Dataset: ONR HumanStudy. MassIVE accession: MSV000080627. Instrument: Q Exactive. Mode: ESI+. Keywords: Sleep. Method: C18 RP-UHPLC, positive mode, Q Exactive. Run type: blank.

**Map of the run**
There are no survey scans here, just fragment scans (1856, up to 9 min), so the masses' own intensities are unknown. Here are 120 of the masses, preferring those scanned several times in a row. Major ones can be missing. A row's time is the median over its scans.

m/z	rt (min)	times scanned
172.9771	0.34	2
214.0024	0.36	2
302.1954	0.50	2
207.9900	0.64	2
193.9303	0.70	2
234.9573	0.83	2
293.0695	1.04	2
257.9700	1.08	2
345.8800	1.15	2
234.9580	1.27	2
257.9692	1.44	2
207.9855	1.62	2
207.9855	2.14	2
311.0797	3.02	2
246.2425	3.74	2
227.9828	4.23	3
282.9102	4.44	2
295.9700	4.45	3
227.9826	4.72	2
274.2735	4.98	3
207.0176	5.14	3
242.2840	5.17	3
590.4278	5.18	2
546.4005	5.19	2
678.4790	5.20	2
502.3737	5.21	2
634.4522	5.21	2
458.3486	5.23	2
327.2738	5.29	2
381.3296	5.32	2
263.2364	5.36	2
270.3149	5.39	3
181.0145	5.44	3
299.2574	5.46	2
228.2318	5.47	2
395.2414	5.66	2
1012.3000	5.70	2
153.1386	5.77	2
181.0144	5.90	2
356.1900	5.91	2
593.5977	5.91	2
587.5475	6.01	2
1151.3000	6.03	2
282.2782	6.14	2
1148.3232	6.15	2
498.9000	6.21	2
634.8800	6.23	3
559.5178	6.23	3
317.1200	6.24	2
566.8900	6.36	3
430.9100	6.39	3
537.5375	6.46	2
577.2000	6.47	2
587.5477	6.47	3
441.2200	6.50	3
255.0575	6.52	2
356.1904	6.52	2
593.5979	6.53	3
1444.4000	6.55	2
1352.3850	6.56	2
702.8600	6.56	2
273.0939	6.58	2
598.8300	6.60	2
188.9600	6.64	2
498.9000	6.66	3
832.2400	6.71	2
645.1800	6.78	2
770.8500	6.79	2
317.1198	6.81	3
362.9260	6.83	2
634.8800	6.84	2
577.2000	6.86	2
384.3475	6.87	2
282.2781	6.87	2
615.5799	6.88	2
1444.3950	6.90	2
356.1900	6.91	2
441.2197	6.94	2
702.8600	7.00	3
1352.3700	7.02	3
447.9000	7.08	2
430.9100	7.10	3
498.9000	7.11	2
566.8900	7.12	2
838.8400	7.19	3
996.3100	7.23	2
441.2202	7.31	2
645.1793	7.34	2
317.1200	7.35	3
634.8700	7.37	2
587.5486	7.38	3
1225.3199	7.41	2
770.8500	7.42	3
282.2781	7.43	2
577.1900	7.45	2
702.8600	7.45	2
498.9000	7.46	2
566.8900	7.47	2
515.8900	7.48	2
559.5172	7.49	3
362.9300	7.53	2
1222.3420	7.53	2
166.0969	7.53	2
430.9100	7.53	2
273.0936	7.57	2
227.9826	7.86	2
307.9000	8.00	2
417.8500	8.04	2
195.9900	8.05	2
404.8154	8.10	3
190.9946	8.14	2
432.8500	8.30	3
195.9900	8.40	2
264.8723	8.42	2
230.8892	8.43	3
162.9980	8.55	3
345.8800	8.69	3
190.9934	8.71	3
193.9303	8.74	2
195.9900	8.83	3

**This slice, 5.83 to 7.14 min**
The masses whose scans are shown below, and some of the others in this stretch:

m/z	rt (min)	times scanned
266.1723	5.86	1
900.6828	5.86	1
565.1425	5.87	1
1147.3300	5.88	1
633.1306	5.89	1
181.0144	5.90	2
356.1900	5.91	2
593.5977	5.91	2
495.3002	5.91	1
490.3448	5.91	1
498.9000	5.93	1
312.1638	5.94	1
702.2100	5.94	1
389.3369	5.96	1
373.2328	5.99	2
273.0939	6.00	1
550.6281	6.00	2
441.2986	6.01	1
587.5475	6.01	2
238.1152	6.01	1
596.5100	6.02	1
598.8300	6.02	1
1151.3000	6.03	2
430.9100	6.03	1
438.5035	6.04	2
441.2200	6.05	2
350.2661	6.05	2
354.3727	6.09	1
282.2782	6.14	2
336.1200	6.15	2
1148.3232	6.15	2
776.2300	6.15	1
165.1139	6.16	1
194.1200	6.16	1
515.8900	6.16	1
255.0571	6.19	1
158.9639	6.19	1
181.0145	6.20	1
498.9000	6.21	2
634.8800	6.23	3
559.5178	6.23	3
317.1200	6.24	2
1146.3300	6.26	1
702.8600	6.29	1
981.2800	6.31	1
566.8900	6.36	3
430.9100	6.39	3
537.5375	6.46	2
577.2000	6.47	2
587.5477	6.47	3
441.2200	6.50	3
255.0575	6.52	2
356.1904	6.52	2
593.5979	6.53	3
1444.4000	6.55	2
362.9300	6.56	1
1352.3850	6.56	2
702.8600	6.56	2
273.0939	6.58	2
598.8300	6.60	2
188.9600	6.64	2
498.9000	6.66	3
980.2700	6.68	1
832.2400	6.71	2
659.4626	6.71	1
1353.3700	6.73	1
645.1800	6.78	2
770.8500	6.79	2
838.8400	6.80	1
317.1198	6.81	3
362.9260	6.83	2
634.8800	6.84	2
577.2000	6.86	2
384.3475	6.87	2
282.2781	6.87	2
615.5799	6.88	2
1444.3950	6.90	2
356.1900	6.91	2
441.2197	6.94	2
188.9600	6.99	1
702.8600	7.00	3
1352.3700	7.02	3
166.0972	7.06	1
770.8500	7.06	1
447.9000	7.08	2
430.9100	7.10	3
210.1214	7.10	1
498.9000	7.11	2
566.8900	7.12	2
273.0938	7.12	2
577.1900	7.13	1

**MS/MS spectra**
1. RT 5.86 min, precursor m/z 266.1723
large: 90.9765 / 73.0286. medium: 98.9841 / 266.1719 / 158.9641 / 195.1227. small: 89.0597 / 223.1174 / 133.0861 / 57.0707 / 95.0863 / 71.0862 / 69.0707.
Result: Formula: undetermined. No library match.

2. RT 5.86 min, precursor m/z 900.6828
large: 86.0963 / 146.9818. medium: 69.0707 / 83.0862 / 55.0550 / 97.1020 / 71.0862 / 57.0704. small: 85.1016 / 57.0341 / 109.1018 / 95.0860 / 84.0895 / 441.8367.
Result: Formula: undetermined. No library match.

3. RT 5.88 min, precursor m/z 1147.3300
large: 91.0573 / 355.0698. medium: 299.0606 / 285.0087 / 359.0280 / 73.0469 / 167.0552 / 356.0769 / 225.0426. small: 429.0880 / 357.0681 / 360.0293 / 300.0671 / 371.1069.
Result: Likely siloxane background ion. Confidence 0.95.

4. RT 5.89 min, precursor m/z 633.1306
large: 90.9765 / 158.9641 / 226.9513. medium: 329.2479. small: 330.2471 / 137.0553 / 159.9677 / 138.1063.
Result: Likely inorganic or metal-containing ion. Confidence 0.80.

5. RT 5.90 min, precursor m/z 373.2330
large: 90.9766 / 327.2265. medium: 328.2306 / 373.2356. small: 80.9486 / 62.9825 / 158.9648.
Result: Tentative composition C21H34NaO4+. May be an in-source fragment. Some main peaks are unassigned, so the spectrum may be mixed.

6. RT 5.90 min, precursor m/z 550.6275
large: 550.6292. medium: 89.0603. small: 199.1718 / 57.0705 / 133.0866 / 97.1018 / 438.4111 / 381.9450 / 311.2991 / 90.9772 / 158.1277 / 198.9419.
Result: Tentative composition C38H80N+.

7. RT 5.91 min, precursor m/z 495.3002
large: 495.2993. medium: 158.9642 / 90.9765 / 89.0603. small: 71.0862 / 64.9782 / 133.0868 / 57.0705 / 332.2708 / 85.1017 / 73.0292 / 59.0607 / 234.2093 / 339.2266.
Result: The ion is C29H45NaO3P+. This ion alone may not settle the call.

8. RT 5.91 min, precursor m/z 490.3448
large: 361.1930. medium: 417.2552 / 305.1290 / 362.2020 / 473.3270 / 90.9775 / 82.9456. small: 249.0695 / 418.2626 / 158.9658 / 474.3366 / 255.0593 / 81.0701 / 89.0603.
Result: Tentative composition C29H49NO3P+. Confidence 0.52.
Possible structures for C29H45O3P [M+NH4]+ (probability):
0.24 CC(C)(C)c1ccc(OP(C)(=O)Oc2ccc(C(C)(C)C)cc2C(C)(C)C)c(C(C)(C)C)c1
0.07 bis(2,4-ditert-butylphenyl) methyl phosphite, COP(Oc1ccc(C(C)(C)C)cc1C(C)(C)C)Oc1ccc(C(C)(C)C)cc1C(C)(C)C
0.69 none of these
Peak formulas, by exact mass:
81.0701 C6H9+
305.1290 C17H22O3P+
361.1930 C21H30O3P+
362.2020 C21H31O3P+•
417.2552 C25H38O3P+ (loss of C4H11N)

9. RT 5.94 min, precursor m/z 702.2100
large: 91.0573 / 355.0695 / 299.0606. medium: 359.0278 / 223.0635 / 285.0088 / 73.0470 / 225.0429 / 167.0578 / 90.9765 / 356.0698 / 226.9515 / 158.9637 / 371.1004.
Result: Likely siloxane background ion. Confidence 0.95.

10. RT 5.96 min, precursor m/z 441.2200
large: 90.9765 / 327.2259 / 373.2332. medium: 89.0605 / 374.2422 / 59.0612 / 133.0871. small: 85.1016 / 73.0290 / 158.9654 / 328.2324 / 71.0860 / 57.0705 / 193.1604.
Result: Formula: undetermined. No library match.

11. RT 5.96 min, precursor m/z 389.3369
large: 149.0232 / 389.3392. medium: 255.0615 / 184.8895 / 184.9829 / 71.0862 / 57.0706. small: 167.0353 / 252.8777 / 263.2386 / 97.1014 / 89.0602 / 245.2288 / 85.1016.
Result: Formula: undetermined. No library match.

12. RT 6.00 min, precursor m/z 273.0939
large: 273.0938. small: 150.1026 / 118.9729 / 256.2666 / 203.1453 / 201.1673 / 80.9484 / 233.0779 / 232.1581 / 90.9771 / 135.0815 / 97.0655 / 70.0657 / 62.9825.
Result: Tentative composition C10H18NaO7+. This ion alone may not settle the call. Confidence 0.74.
Peak formulas, by exact mass:
97.0655 C6H9O+
135.0815 C9H11O+
273.0938 precursor

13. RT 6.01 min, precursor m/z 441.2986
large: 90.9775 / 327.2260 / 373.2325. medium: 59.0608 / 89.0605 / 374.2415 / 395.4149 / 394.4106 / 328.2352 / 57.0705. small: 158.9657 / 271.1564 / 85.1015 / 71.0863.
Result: Formula: undetermined. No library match.

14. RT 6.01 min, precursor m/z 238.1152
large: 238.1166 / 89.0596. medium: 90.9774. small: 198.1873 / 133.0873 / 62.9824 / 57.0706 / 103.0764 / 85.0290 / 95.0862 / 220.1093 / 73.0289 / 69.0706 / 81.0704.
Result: Formula: undetermined. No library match.

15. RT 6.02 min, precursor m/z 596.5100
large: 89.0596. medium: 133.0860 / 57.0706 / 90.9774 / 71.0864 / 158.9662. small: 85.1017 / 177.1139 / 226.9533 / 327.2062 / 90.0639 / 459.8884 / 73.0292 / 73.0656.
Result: Tentatively CCCCCCCCCCCCCCCCCCOCCOCCOCCOCCOCCOCCOCCO or a related isomer (C32H66O8, [M+NH4]+). Confidence 0.63.
Peak formulas, by exact mass:
57.0706 C4H9+
71.0864 C5H11+
73.0292 C3H5O2+
73.0656 C4H9O+
85.1017 C6H13+

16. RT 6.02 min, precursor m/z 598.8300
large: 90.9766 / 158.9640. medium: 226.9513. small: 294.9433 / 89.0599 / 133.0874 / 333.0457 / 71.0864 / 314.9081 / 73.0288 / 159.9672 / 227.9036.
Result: Likely inorganic or metal-containing ion. Confidence 0.80.

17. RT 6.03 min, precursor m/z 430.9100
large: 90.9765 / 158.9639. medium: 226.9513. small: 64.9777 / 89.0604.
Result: Likely salt cluster ion. Confidence 0.80.

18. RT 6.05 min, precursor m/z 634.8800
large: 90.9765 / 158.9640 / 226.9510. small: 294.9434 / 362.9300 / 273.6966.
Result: Likely salt cluster ion. Confidence 0.80.

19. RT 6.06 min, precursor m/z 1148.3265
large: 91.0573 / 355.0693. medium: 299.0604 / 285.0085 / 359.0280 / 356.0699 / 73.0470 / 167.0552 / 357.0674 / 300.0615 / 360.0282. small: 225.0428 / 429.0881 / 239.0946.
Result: Likely siloxane background ion. Confidence 0.95.

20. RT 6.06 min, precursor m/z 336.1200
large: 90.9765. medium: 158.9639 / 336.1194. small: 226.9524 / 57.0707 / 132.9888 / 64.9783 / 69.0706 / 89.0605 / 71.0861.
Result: Tentative composition C18H19NNaO4+. Some main peaks are unassigned, so the spectrum may be mixed.

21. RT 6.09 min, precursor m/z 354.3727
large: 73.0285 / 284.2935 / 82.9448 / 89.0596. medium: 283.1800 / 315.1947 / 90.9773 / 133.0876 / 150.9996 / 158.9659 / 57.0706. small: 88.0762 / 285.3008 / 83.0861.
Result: Formula: undetermined. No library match.

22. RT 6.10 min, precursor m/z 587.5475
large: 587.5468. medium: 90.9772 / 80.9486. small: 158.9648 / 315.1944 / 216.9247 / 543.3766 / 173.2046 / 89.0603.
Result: Likely inorganic or metal-containing ion. Confidence 0.80.

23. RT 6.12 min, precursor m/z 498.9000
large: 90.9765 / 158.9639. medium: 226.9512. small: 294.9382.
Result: Likely salt cluster ion. Confidence 0.96.

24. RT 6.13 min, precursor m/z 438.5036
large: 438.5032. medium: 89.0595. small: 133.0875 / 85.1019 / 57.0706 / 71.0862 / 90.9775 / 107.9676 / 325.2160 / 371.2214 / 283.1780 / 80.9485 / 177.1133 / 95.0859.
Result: Tentative composition C30H64N+. This scan alone may not settle the call.

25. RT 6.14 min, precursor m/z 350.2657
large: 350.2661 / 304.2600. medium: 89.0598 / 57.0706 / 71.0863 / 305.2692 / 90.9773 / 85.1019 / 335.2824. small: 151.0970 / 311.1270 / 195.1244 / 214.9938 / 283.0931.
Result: Tentative composition C21H36NO3+. This scan alone may not settle the call.

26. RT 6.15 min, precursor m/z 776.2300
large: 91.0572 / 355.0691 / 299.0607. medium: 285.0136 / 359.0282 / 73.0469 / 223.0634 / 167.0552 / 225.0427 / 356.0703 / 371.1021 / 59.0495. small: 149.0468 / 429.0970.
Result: Likely siloxane background ion. Confidence 0.95.

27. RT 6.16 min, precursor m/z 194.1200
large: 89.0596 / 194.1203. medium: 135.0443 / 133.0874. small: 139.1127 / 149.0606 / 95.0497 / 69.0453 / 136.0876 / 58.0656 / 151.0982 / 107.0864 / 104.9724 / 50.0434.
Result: Formula: undetermined. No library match.

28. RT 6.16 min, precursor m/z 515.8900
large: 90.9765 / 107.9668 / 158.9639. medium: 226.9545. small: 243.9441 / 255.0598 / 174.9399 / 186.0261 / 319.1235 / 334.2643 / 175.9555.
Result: Likely inorganic or metal-containing ion. Confidence 0.80.

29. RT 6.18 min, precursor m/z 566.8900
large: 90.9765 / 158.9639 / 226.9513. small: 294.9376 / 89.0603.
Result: Likely salt cluster ion. Confidence 0.80.

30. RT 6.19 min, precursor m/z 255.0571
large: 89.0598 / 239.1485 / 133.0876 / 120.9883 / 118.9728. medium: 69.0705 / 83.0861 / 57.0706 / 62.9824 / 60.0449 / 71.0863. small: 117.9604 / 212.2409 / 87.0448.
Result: Formula: undetermined. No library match.

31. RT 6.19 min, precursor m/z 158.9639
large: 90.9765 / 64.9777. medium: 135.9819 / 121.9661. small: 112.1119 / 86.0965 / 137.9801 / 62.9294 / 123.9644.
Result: Likely salt cluster ion. This scan alone may not settle the call. Confidence 0.74.

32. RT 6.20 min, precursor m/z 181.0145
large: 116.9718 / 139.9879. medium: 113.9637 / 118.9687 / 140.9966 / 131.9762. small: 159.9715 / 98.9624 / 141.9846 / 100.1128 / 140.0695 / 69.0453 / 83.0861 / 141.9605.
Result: Likely inorganic or metal-containing ion. Confidence 0.80.

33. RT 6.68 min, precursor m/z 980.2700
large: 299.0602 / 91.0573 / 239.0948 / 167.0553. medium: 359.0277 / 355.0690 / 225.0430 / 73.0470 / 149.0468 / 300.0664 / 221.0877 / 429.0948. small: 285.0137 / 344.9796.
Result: Likely siloxane background ion. Confidence 0.95.

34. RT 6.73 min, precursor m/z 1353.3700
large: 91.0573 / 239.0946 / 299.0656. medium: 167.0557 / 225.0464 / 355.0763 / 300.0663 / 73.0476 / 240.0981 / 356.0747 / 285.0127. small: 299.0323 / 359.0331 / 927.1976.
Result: Likely siloxane background ion. Confidence 0.95.

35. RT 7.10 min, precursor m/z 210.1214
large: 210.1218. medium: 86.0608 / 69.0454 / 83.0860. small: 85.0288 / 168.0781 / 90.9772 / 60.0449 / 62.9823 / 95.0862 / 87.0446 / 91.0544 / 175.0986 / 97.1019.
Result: Formula: undetermined. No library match.

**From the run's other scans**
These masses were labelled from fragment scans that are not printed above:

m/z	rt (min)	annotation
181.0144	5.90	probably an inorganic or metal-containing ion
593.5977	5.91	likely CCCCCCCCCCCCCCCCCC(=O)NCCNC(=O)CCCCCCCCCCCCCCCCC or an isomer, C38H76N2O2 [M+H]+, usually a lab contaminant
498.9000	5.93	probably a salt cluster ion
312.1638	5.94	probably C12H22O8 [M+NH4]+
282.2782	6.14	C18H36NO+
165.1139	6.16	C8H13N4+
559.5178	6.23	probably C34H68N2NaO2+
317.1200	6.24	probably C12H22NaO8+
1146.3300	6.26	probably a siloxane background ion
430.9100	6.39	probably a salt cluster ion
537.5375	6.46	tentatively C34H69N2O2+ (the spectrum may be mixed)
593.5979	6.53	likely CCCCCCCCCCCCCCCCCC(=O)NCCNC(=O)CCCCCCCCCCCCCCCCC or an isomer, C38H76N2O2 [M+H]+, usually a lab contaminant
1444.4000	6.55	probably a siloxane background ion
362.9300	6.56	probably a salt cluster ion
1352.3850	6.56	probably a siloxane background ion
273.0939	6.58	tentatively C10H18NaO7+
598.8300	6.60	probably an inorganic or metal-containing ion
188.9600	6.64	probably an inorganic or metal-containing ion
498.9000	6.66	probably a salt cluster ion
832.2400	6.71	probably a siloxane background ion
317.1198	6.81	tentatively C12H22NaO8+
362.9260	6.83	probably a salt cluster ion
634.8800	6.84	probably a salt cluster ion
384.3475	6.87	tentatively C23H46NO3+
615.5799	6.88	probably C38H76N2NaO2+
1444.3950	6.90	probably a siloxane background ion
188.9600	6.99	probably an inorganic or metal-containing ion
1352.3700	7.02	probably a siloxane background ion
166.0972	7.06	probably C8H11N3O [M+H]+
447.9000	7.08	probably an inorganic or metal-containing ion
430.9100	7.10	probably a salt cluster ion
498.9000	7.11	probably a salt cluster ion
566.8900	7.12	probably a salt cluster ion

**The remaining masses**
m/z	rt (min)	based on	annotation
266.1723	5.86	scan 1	unknown
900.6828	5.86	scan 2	unknown
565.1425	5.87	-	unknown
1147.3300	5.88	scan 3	probably a siloxane background ion
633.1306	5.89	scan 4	probably an inorganic or metal-containing ion
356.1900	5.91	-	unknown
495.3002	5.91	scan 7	probably C29H45NaO3P+
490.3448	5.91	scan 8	tentatively C29H49NO3P+
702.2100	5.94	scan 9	probably a siloxane background ion
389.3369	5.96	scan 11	unknown
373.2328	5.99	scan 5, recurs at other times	tentatively C21H34NaO4+ (the spectrum may be mixed) (perhaps background, or a peak's tail)
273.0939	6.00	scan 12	tentatively C10H18NaO7+
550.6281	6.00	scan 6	tentatively C38H80N+
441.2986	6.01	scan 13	unknown
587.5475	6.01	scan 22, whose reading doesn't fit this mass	unknown
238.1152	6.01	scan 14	unknown
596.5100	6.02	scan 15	tentatively CCCCCCCCCCCCCCCCCCOCCOCCOCCOCCOCCOCCOCCO or an isomer, C32H66O8 [M+NH4]+, usually a lab contaminant
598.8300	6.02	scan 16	probably an inorganic or metal-containing ion
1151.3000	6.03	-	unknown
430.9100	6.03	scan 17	probably a salt cluster ion
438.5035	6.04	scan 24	tentatively C30H64N+
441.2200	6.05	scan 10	unknown
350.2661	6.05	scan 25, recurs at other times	tentatively C21H36NO3+ (perhaps background, or a peak's tail)
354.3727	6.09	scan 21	unknown
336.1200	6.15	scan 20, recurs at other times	tentatively C18H19NNaO4+ (the spectrum may be mixed) (perhaps background, or a peak's tail)
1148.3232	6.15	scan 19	probably a siloxane background ion
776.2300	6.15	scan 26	probably a siloxane background ion
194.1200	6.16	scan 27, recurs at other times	unknown (perhaps background, or a peak's tail)
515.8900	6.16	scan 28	probably an inorganic or metal-containing ion
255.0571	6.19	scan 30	unknown
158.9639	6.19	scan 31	probably a salt cluster ion
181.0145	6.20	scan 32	probably an inorganic or metal-containing ion
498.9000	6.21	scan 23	probably a salt cluster ion
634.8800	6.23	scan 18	probably a salt cluster ion
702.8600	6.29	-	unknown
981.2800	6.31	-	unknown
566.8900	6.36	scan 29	probably a salt cluster ion
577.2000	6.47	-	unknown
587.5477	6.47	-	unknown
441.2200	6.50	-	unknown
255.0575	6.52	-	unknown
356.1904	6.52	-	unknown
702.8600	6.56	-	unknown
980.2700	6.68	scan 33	probably a siloxane background ion
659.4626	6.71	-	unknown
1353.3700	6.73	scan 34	probably a siloxane background ion
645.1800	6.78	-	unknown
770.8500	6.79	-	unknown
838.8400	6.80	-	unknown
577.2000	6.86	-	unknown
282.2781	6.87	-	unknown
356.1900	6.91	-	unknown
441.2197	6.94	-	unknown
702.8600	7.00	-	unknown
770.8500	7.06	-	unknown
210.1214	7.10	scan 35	unknown
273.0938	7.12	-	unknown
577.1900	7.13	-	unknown